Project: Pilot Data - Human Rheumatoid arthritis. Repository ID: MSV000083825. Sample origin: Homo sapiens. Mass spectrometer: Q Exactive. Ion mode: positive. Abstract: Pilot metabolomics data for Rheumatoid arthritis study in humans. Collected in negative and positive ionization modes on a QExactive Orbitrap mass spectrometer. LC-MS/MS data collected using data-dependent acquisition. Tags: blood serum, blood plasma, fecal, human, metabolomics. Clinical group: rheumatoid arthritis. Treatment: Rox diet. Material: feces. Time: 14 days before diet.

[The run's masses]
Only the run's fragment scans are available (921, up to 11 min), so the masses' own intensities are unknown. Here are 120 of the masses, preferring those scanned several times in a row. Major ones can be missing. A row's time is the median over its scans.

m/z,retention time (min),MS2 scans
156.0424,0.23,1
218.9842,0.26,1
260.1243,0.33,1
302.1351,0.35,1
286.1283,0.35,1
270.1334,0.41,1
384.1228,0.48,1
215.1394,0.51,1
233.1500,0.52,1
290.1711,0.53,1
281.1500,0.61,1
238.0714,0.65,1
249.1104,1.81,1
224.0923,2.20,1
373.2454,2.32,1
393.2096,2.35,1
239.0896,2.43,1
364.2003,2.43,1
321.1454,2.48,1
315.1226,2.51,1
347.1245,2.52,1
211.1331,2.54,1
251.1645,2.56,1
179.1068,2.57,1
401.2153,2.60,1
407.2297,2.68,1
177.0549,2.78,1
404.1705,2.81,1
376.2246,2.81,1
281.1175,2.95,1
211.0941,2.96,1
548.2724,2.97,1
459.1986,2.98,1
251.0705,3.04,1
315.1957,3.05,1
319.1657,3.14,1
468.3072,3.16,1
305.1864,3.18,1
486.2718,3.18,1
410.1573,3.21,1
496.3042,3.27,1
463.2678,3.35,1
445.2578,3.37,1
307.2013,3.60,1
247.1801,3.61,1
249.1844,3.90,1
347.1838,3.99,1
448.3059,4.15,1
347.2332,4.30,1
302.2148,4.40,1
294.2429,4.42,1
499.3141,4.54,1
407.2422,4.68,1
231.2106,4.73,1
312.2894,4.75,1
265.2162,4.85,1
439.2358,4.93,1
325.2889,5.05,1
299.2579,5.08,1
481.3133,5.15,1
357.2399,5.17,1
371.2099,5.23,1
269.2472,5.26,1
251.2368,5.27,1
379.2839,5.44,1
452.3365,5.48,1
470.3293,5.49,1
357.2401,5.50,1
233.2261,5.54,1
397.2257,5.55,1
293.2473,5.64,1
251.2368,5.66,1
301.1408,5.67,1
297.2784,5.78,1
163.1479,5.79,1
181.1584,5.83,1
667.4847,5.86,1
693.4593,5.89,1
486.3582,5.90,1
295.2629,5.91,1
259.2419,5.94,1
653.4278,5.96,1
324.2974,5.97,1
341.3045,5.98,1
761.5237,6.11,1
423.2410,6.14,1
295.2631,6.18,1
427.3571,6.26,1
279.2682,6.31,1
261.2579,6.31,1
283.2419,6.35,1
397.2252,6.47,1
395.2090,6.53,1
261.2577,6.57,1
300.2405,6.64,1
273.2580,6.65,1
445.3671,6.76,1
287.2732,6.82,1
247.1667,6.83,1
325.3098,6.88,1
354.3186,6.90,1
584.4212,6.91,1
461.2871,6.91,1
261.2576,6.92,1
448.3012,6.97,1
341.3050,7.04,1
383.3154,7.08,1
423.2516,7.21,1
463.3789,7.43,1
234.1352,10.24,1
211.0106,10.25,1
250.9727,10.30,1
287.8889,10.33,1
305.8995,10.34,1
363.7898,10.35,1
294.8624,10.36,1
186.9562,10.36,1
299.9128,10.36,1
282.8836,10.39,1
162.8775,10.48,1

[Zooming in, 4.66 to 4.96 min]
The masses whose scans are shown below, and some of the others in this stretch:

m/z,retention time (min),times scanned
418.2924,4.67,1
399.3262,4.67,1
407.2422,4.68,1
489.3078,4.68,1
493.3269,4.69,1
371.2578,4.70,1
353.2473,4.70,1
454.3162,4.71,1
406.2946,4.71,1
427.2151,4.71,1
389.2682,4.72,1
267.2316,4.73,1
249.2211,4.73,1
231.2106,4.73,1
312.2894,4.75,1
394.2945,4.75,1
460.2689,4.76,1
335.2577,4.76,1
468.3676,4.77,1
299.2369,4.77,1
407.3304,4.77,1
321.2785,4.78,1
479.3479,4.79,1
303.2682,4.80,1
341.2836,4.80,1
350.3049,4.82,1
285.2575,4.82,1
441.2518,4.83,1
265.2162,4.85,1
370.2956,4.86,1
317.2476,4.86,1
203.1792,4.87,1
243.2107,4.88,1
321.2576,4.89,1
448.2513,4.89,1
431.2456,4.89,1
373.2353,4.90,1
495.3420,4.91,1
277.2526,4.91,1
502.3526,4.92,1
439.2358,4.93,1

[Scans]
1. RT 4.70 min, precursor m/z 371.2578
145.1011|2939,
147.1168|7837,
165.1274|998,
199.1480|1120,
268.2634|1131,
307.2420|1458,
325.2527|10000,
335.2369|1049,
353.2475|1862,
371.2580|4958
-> Composition C24H35O3+; not identified further. Possibly formed in the source. Confidence 1.00.
Peak assignments: 145.1011: C11H13+; 147.1168: C11H15+; 165.1274: C11H17O+; 199.1480: C15H19+; 307.2420: C23H31+ (loss of CH2O2 + H2O); 325.2527: C23H33O+ (loss of CH2O2); 335.2369: C24H31O+ (loss of 2 H2O); 353.2475: C24H33O2+ (loss of H2O); 371.2580: C24H35O3+ precursor

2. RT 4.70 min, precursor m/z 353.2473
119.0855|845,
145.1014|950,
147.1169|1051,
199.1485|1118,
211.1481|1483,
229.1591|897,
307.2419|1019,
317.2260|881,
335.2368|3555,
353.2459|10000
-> Composition C24H33O2+; not identified further. Possibly formed in the source. Confidence 1.00.
Peak assignments: 119.0855: C9H11+; 145.1014: C11H13+; 147.1169: C11H15+; 199.1485: C15H19+; 211.1481: C16H19+; 229.1591: C16H21O+; 307.2419: C23H31+ (loss of CH2O2); 317.2260: C24H29+ (loss of 2 H2O); 335.2368: C24H31O+ (loss of H2O); 353.2459: C24H33O2+ precursor

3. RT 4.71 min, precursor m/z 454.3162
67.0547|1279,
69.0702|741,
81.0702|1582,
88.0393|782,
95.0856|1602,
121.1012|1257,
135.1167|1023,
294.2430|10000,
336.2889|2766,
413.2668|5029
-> Fragments with one fitting formula: 135.1167 C10H15+, 121.1012 C9H13+, 95.0856 C7H11+, 88.0393 C3H6NO2+, 81.0702 C6H9+, 69.0702 C5H9+, 67.0547 C5H7+.

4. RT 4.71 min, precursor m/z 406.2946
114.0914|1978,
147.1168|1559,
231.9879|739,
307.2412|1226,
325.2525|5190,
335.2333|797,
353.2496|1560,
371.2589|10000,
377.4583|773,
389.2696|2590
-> [M+NH4]+ of C24H36O4; best candidate, uncertain: 3,12-Diketocholanic acid, CC(CCC(=O)O)C1CCC2C3CCC4CC(=O)CCC4(C)C3CC(=O)C12C. Confidence 0.59. Likely class: Steroids and steroid derivatives.
Peak assignments: 147.1168: C11H15+; 307.2412: C23H31+; 325.2525: C23H33O+; 371.2589: C24H35O3+ (loss of H2O + NH3); 389.2696: C24H37O4+ (loss of NH3)
Chance of each structure for C24H36O4 [M+NH4]+: 3,12-Diketocholanic acid, CC(CCC(=O)O)C1CCC2C3CCC4CC(=O)CCC4(C)C3CC(=O)C12C 0.59; 3,7-Diketocholanic acid, CC(CCC(=O)O)C1CCC2C3C(=O)CC4CC(=O)CCC4(C)C3CCC12C 0.08; 3,6-Diketocholanic acid, CC(CCC(=O)O)C1CCC2C3CC(=O)C4CC(=O)CCC4(C)C3CCC12C 0.03; 7,12-Dioxo-5beta-cholan-24-oic acid, CC(CCC(=O)O)C1CCC2C3C(=O)CC4CCCCC4(C)C3CC(=O)C12C 0.03; none of these 0.27

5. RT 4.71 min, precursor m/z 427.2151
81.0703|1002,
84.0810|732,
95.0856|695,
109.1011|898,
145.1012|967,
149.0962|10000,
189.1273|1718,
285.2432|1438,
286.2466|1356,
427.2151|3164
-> Fragments with one fitting formula: 149.0962 C10H13O+, 145.1012 C11H13+, 109.1011 C8H13+, 95.0856 C7H11+, 84.0810 C5H10N+, 81.0703 C6H9+.

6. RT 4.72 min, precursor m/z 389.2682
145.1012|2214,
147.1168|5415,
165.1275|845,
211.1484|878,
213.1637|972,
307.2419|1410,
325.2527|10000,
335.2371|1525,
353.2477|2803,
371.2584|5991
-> Comes out with scan 4, and the two masses fit one molecule, C24H36O4, as [M+NH4]+ there and [M+H]+ here. That would make the ion C24H37O4+.
Peak assignments: 145.1012: C11H13+; 147.1168: C11H15+; 165.1275: C11H17O+; 211.1484: C16H19+; 213.1637: C16H21+; 307.2419: C23H31+; 325.2527: C23H33O+ (loss of CH2O2 + H2O); 335.2371: C24H31O+ (loss of 3 H2O); 353.2477: C24H33O2+ (loss of 2 H2O); 371.2584: C24H35O3+ (loss of H2O)

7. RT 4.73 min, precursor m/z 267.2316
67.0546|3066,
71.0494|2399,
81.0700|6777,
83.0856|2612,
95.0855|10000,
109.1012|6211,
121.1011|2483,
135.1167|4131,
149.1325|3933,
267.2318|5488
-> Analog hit: FA 20:2 | [M+H]+ | delta -42.0470 | -C3H6. Ion C17H31O2+, neutral C17H30O2. Suggests C3H6 fewer (shorter chain). The scaffold is a hypothesis.
Peak assignments: 67.0546: C5H7+; 81.0700: C6H9+; 83.0856: C6H11+; 95.0855: C7H11+; 109.1012: C8H13+; 121.1011: C9H13+; 135.1167: C10H15+; 149.1325: C11H17+; 267.2318: C17H31O2+ precursor

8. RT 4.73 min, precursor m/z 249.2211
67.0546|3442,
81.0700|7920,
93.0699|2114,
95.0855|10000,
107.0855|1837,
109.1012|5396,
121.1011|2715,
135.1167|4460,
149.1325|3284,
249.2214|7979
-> Appears at about the same time as scan 7, and the two masses fit one molecule, C17H30O2, as [M+H]+ there and [M+H-H2O]+ here. That would make the ion C17H29O+.
Peak assignments: 67.0546: C5H7+; 81.0700: C6H9+; 93.0699: C7H9+; 95.0855: C7H11+; 107.0855: C8H11+; 109.1012: C8H13+; 121.1011: C9H13+; 135.1167: C10H15+; 149.1325: C11H17+; 249.2214: C17H29O+ precursor

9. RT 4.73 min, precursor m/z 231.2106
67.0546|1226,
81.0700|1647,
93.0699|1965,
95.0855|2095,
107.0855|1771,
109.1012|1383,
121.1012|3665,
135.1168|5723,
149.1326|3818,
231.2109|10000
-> Elutes with scan 7, and together they fit one molecule, C17H30O2, as [M+H]+ there and [M+H-2H2O]+ here. So this ion is probably C17H27+.
Peak assignments: 67.0546: C5H7+; 81.0700: C6H9+; 93.0699: C7H9+; 95.0855: C7H11+; 107.0855: C8H11+; 109.1012: C8H13+; 121.1012: C9H13+; 135.1168: C10H15+ (loss of C7H12); 149.1326: C11H17+ (loss of C6H10); 231.2109: C17H27+ precursor

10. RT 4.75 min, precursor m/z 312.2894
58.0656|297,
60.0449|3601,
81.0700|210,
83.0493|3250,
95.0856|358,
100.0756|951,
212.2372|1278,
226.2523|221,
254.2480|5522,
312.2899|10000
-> Composition C19H38NO2+; not identified further. Confidence 0.97.
Peak assignments: 58.0656: C3H8N+; 60.0449: C2H6NO+; 83.0493: C5H7O+; 95.0856: C7H11+; 100.0756: C5H10NO+; 212.2372: C14H30N+; 226.2523: C15H32N+ (loss of C4H6O2); 254.2480: C16H32NO+ (loss of C3H6O); 312.2899: C19H38NO2+ precursor

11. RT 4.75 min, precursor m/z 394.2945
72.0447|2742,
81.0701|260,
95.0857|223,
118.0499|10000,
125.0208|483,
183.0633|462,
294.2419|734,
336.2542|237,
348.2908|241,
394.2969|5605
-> Level 4: C23H40NO4+.
Peak assignments: 72.0447: C3H6NO+; 118.0499: C4H8NO3+; 394.2969: C23H40NO4+ precursor

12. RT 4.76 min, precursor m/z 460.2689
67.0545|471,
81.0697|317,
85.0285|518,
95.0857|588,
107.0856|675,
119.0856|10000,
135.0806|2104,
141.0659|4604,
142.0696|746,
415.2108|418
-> Fragments with one fitting formula: 141.0659 C6H9N2O2+, 135.0806 C9H11O+, 119.0856 C9H11+, 107.0856 C8H11+, 95.0857 C7H11+, 85.0285 C4H5O2+. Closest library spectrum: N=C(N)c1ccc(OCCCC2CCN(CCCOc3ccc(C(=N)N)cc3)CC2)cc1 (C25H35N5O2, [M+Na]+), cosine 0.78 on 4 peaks; too weak to name it.

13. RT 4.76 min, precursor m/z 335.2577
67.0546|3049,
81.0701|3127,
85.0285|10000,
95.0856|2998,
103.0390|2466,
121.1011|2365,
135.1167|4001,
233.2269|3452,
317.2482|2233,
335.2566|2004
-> Composition C21H35O3+; not identified further. Confidence 1.00.
Peak assignments: 67.0546: C5H7+; 81.0701: C6H9+; 85.0285: C4H5O2+; 95.0856: C7H11+; 103.0390: C4H7O3+; 121.1011: C9H13+; 135.1167: C10H15+; 233.2269: C17H29+; 317.2482: C21H33O2+ (loss of H2O); 335.2566: C21H35O3+ precursor

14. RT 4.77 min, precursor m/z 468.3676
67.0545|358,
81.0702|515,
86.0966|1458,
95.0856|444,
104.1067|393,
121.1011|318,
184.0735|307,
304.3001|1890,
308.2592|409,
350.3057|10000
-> Tentative composition C27H50NO5+. Confidence 0.51.
Peak assignments: 81.0702: C6H9+; 86.0966: C5H12N+; 95.0856: C7H11+; 304.3001: C21H38N+; 308.2592: C19H34NO2+; 350.3057: C22H40NO2+

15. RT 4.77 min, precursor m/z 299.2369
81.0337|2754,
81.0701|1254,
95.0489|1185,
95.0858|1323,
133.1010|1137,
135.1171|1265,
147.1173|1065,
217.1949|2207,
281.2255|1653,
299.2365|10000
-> Composition C21H31O+; not identified further. Confidence 0.99.
Peak assignments: 81.0337: C5H5O+; 81.0701: C6H9+; 95.0489: C6H7O+; 95.0858: C7H11+; 133.1010: C10H13+; 135.1171: C10H15+; 147.1173: C11H15+; 217.1949: C16H25+ (loss of C5H6O); 281.2255: C21H29+ (loss of H2O); 299.2365: C21H31O+ precursor

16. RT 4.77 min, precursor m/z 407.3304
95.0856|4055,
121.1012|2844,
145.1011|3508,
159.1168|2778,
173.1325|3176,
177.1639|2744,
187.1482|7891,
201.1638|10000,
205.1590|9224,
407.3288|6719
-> Composition C29H43O+; not identified further. Confidence 0.97.
Peak assignments: 95.0856: C7H11+; 121.1012: C9H13+; 145.1011: C11H13+; 159.1168: C12H15+; 173.1325: C13H17+; 177.1639: C13H21+; 187.1482: C14H19+; 201.1638: C15H21+; 205.1590: C14H21O+; 407.3288: C29H43O+ precursor

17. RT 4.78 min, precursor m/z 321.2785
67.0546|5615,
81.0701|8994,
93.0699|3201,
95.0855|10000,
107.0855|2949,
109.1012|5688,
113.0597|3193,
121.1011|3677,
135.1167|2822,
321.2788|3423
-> Composition C21H37O2+; not identified further. Confidence 1.00.
Peak assignments: 67.0546: C5H7+; 81.0701: C6H9+; 93.0699: C7H9+; 95.0855: C7H11+; 107.0855: C8H11+; 109.1012: C8H13+; 113.0597: C6H9O2+; 121.1011: C9H13+; 135.1167: C10H15+; 321.2788: C21H37O2+ precursor

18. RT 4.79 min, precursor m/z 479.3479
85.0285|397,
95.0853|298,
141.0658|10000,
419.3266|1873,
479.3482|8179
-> Formula only (level 4): C27H46N2O5, [M+H]+.
Peak assignments: 141.0658: C6H9N2O2+; 419.3266: C25H43N2O3+ (loss of C2H4O2); 479.3482: C27H47N2O5+ precursor

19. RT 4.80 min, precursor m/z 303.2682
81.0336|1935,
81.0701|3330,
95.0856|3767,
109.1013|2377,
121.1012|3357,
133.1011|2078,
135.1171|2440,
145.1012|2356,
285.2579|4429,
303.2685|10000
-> Composition C21H35O+; not identified further. Confidence 1.00.
Peak assignments: 81.0336: C5H5O+; 81.0701: C6H9+; 95.0856: C7H11+; 109.1013: C8H13+; 121.1012: C9H13+; 133.1011: C10H13+; 135.1171: C10H15+; 145.1012: C11H13+; 285.2579: C21H33+ (loss of H2O); 303.2685: C21H35O+ precursor

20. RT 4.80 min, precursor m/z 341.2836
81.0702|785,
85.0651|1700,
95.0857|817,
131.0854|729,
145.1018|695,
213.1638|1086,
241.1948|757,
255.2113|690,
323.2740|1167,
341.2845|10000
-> Formula only (level 4): ion C24H37O+; adduct uncertain.
Peak assignments: 81.0702: C6H9+; 85.0651: C5H9O+; 95.0857: C7H11+; 131.0854: C10H11+; 145.1018: C11H13+; 213.1638: C16H21+; 241.1948: C18H25+; 255.2113: C19H27+ (loss of C5H10O); 323.2740: C24H35+ (loss of H2O); 341.2845: C24H37O+ precursor

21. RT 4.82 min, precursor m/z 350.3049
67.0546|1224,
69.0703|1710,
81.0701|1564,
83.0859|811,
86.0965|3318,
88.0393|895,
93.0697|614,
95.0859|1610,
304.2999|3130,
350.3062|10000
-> Composition C22H40NO2+; not identified further. Confidence 0.98.
Peak assignments: 67.0546: C5H7+; 69.0703: C5H9+; 81.0701: C6H9+; 83.0859: C6H11+; 86.0965: C5H12N+; 88.0393: C3H6NO2+; 93.0697: C7H9+; 95.0859: C7H11+; 304.2999: C21H38N+ (loss of CH2O2); 350.3062: C22H40NO2+ precursor

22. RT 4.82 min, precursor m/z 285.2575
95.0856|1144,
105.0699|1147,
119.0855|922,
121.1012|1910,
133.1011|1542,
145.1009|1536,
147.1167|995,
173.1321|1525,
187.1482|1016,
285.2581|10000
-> Composition C21H33+; not identified further. Confidence 1.00.
Peak assignments: 95.0856: C7H11+; 105.0699: C8H9+; 119.0855: C9H11+; 121.1012: C9H13+; 133.1011: C10H13+; 145.1009: C11H13+; 147.1167: C11H15+; 173.1321: C13H17+; 187.1482: C14H19+ (loss of C7H14); 285.2581: C21H33+ precursor

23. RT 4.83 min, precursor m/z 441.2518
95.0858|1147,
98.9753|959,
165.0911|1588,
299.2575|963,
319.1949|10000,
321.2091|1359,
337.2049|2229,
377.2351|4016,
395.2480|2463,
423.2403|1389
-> Mass differences fit CH2O2 + H2O to 377.2351. Fragments with one fitting formula: 165.0911 C10H13O2+, 95.0858 C7H11+. Formula candidates: C20H41O8S+, score 0.21.

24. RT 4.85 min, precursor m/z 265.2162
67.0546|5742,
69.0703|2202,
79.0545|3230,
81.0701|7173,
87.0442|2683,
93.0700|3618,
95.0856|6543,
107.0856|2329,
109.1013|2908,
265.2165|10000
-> Composition C17H29O2+; not identified further. Confidence 1.00.
Peak assignments: 67.0546: C5H7+; 69.0703: C5H9+; 79.0545: C6H7+; 81.0701: C6H9+; 87.0442: C4H7O2+; 93.0700: C7H9+; 95.0856: C7H11+; 107.0856: C8H11+; 109.1013: C8H13+; 265.2165: C17H29O2+ precursor

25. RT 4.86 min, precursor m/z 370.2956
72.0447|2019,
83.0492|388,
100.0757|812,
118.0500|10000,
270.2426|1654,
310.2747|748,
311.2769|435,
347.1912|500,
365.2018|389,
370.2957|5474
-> Tentative composition C21H40NO4+. Confidence 0.73.
Peak assignments: 72.0447: C3H6NO+; 100.0757: C5H10NO+; 118.0500: C4H8NO3+; 270.2426: C16H32NO2+; 310.2747: C19H36NO2+ (loss of C2H4O2); 370.2957: C21H40NO4+ precursor

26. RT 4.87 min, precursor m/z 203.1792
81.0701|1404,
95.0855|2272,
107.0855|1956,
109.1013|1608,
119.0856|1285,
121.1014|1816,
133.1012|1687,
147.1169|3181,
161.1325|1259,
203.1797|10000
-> Composition C15H23+; not identified further. Confidence 1.00.
Peak assignments: 81.0701: C6H9+; 95.0855: C7H11+; 107.0855: C8H11+ (loss of C7H12); 109.1013: C8H13+ (loss of C7H10); 119.0856: C9H11+ (loss of C6H12); 121.1014: C9H13+ (loss of C6H10); 133.1012: C10H13+ (loss of C5H10); 147.1169: C11H15+ (loss of C4H8); 161.1325: C12H17+ (loss of C3H6); 203.1797: C15H23+ precursor

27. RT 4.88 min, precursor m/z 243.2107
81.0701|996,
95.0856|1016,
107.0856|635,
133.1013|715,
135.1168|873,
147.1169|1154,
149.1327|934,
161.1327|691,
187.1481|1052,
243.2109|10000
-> Composition C18H27+; not identified further. Confidence 1.00.
Peak assignments: 81.0701: C6H9+; 95.0856: C7H11+; 107.0856: C8H11+; 133.1013: C10H13+; 135.1168: C10H15+; 147.1169: C11H15+ (loss of C7H12); 149.1327: C11H17+ (loss of C7H10); 161.1327: C12H17+ (loss of C6H10); 187.1481: C14H19+ (loss of C4H8); 243.2109: C18H27+ precursor

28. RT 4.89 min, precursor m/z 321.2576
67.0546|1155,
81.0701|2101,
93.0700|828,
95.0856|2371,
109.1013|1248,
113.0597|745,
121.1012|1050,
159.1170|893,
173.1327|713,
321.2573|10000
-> Tentative composition C24H33+. Confidence 0.56.
Peak assignments: 67.0546: C5H7+; 81.0701: C6H9+; 93.0700: C7H9+; 95.0856: C7H11+; 109.1013: C8H13+; 121.1012: C9H13+; 159.1170: C12H15+; 173.1327: C13H17+; 321.2573: C24H33+ precursor

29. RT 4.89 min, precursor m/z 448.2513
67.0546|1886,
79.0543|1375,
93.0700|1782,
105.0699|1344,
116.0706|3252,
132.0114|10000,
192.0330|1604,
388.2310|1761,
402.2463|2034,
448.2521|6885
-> Tentative composition C25H38NO4S+. A better scan would help confirm this. Confidence 0.77.
Peak assignments: 67.0546: C5H7+; 79.0543: C6H7+; 93.0700: C7H9+; 105.0699: C8H9+; 116.0706: C5H10NO2+; 132.0114: C4H6NO2S+; 192.0330: C6H10NO4S+; 388.2310: C23H34NO2S+ (loss of C2H4O2); 402.2463: C24H36NO2S+ (loss of CH2O2); 448.2521: C25H38NO4S+ precursor

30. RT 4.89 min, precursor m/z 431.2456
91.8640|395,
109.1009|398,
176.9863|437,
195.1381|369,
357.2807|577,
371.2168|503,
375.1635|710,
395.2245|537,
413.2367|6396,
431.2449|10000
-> Formula candidates: C25H36ClN2O2+, score 0.59; C22H39O6S+, score 0.21; C24H36N2O3P+, score 0.18. Top candidate: [M+H]+ of C25H35ClN2O2. Assuming C25H36ClN2O2+: assigned product ions: 413.2367 C25H34ClN2O+, 395.2245 C25H32ClN2+, 195.1381 C12H19O2+, 109.1009 C8H13+.

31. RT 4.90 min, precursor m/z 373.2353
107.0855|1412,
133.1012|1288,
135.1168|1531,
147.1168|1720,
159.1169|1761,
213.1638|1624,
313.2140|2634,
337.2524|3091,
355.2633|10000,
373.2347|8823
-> Composition C21H34NaO4+; not identified further. This ion alone may not settle the call. Confidence 0.91.
Peak assignments: 107.0855: C8H11+; 133.1012: C10H13+; 135.1168: C10H15+; 147.1168: C11H15+; 159.1169: C12H15+; 213.1638: C16H21+; 313.2140: C19H30NaO2+ (loss of C2H4O2); 373.2347: C21H34NaO4+ precursor

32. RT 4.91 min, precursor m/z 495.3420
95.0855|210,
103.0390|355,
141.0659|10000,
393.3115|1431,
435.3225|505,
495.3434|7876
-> Formula candidates: C27H47N2O6+, score 0.51. Assuming C27H47N2O6+: peaks explained: 435.3225 C25H43N2O4+, 393.3115 C23H41N2O3+, 141.0659 C6H9N2O2+.

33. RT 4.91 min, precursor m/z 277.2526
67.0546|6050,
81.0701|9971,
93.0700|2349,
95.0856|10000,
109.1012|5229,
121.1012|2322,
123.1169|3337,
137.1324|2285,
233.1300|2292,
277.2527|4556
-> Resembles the [M+H]+ spectrum of 2,4,6-Tri-tert-butylphenol (CC(C)(C)c1cc(C(C)(C)C)c(O)c(C(C)(C)C)c1, m/z 263.2369); the precursor differs by +CH2. Formula C19H32O, [M+H]+. Suggests one more CH2 (methylated form or homolog). The link is tentative.
Peak assignments: 67.0546: C5H7+; 81.0701: C6H9+; 93.0700: C7H9+; 95.0856: C7H11+; 109.1012: C8H13+; 121.1012: C9H13+; 123.1169: C9H15+; 137.1324: C10H17+; 277.2527: C19H33O+ precursor

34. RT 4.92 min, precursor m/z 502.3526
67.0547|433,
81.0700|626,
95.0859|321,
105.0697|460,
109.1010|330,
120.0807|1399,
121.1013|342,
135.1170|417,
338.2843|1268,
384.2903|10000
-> Tentative composition C30H48NO5+. Confidence 0.76.
Peak assignments: 67.0547: C5H7+; 81.0700: C6H9+; 105.0697: C8H9+; 120.0807: C8H10N+; 135.1170: C10H15+; 338.2843: C24H36N+; 384.2903: C25H38NO2+

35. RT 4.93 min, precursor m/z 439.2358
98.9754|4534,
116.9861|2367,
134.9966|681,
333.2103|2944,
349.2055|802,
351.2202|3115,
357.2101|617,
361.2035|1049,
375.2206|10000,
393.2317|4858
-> Mass differences fit CH2O2 to 393.2317, CH2O2 + H2O to 375.2206.

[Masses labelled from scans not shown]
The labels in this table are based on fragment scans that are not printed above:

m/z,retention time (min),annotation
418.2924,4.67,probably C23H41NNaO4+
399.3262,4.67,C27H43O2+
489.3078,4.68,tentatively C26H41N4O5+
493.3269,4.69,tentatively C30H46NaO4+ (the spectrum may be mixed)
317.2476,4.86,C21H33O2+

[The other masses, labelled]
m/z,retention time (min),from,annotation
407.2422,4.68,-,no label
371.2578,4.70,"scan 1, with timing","probably [M+H-H2O]+ of the molecule that gives 406.2946 (tentatively 3,12-Diketocholanic acid)"
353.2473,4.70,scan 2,C24H33O2+
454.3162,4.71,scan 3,no label
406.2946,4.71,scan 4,"tentatively 3,12-Diketocholanic acid, C24H36O4 [M+NH4]+"
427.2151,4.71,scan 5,no label
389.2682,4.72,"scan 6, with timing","probably [M+H]+ of the molecule that gives 406.2946 (tentatively 3,12-Diketocholanic acid)"
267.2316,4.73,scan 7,probably C17H30O2 [M+H]+
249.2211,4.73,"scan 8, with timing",probably [M+H-H2O]+ of the molecule that gives 267.2316 (C17H30O2)
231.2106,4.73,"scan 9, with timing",probably [M+H-2H2O]+ of the molecule that gives 267.2316 (C17H30O2)
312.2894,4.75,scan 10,C19H38NO2+
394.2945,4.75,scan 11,C23H40NO4+
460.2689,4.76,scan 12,no label
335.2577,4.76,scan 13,C21H35O3+
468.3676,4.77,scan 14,tentatively C27H50NO5+
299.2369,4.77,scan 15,C21H31O+
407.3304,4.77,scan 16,C29H43O+
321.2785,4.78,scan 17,C21H37O2+
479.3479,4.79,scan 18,probably C27H46N2O5 [M+H]+
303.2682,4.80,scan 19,C21H35O+
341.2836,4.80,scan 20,C24H37O+
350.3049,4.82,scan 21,C22H40NO2+
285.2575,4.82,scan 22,C21H33+
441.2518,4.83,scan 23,no label
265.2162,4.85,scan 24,C17H29O2+
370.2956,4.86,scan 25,tentatively C21H40NO4+
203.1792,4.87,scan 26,C15H23+
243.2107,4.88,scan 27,C18H27+
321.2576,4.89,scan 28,tentatively C24H33+
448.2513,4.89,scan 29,tentatively C25H38NO4S+
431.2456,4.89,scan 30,no label
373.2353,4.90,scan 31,probably C21H34NaO4+
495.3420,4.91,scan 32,no label
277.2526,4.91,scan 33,probably C19H32O [M+H]+
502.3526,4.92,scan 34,tentatively C30H48NO5+
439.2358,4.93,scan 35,no label

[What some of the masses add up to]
- At 4.71 min, 3 masses probably come from one molecule, tentatively 3,12-Diketocholanic acid (C24H36O4): 406.2946 [M+NH4]+, 389.2682 [M+H]+ and 371.2578 [M+H-H2O]+.
- At 4.73 min, 3 masses probably come from one molecule, C17H30O2: 267.2316 [M+H]+, 249.2211 [M+H-H2O]+ and 231.2106 [M+H-2H2O]+.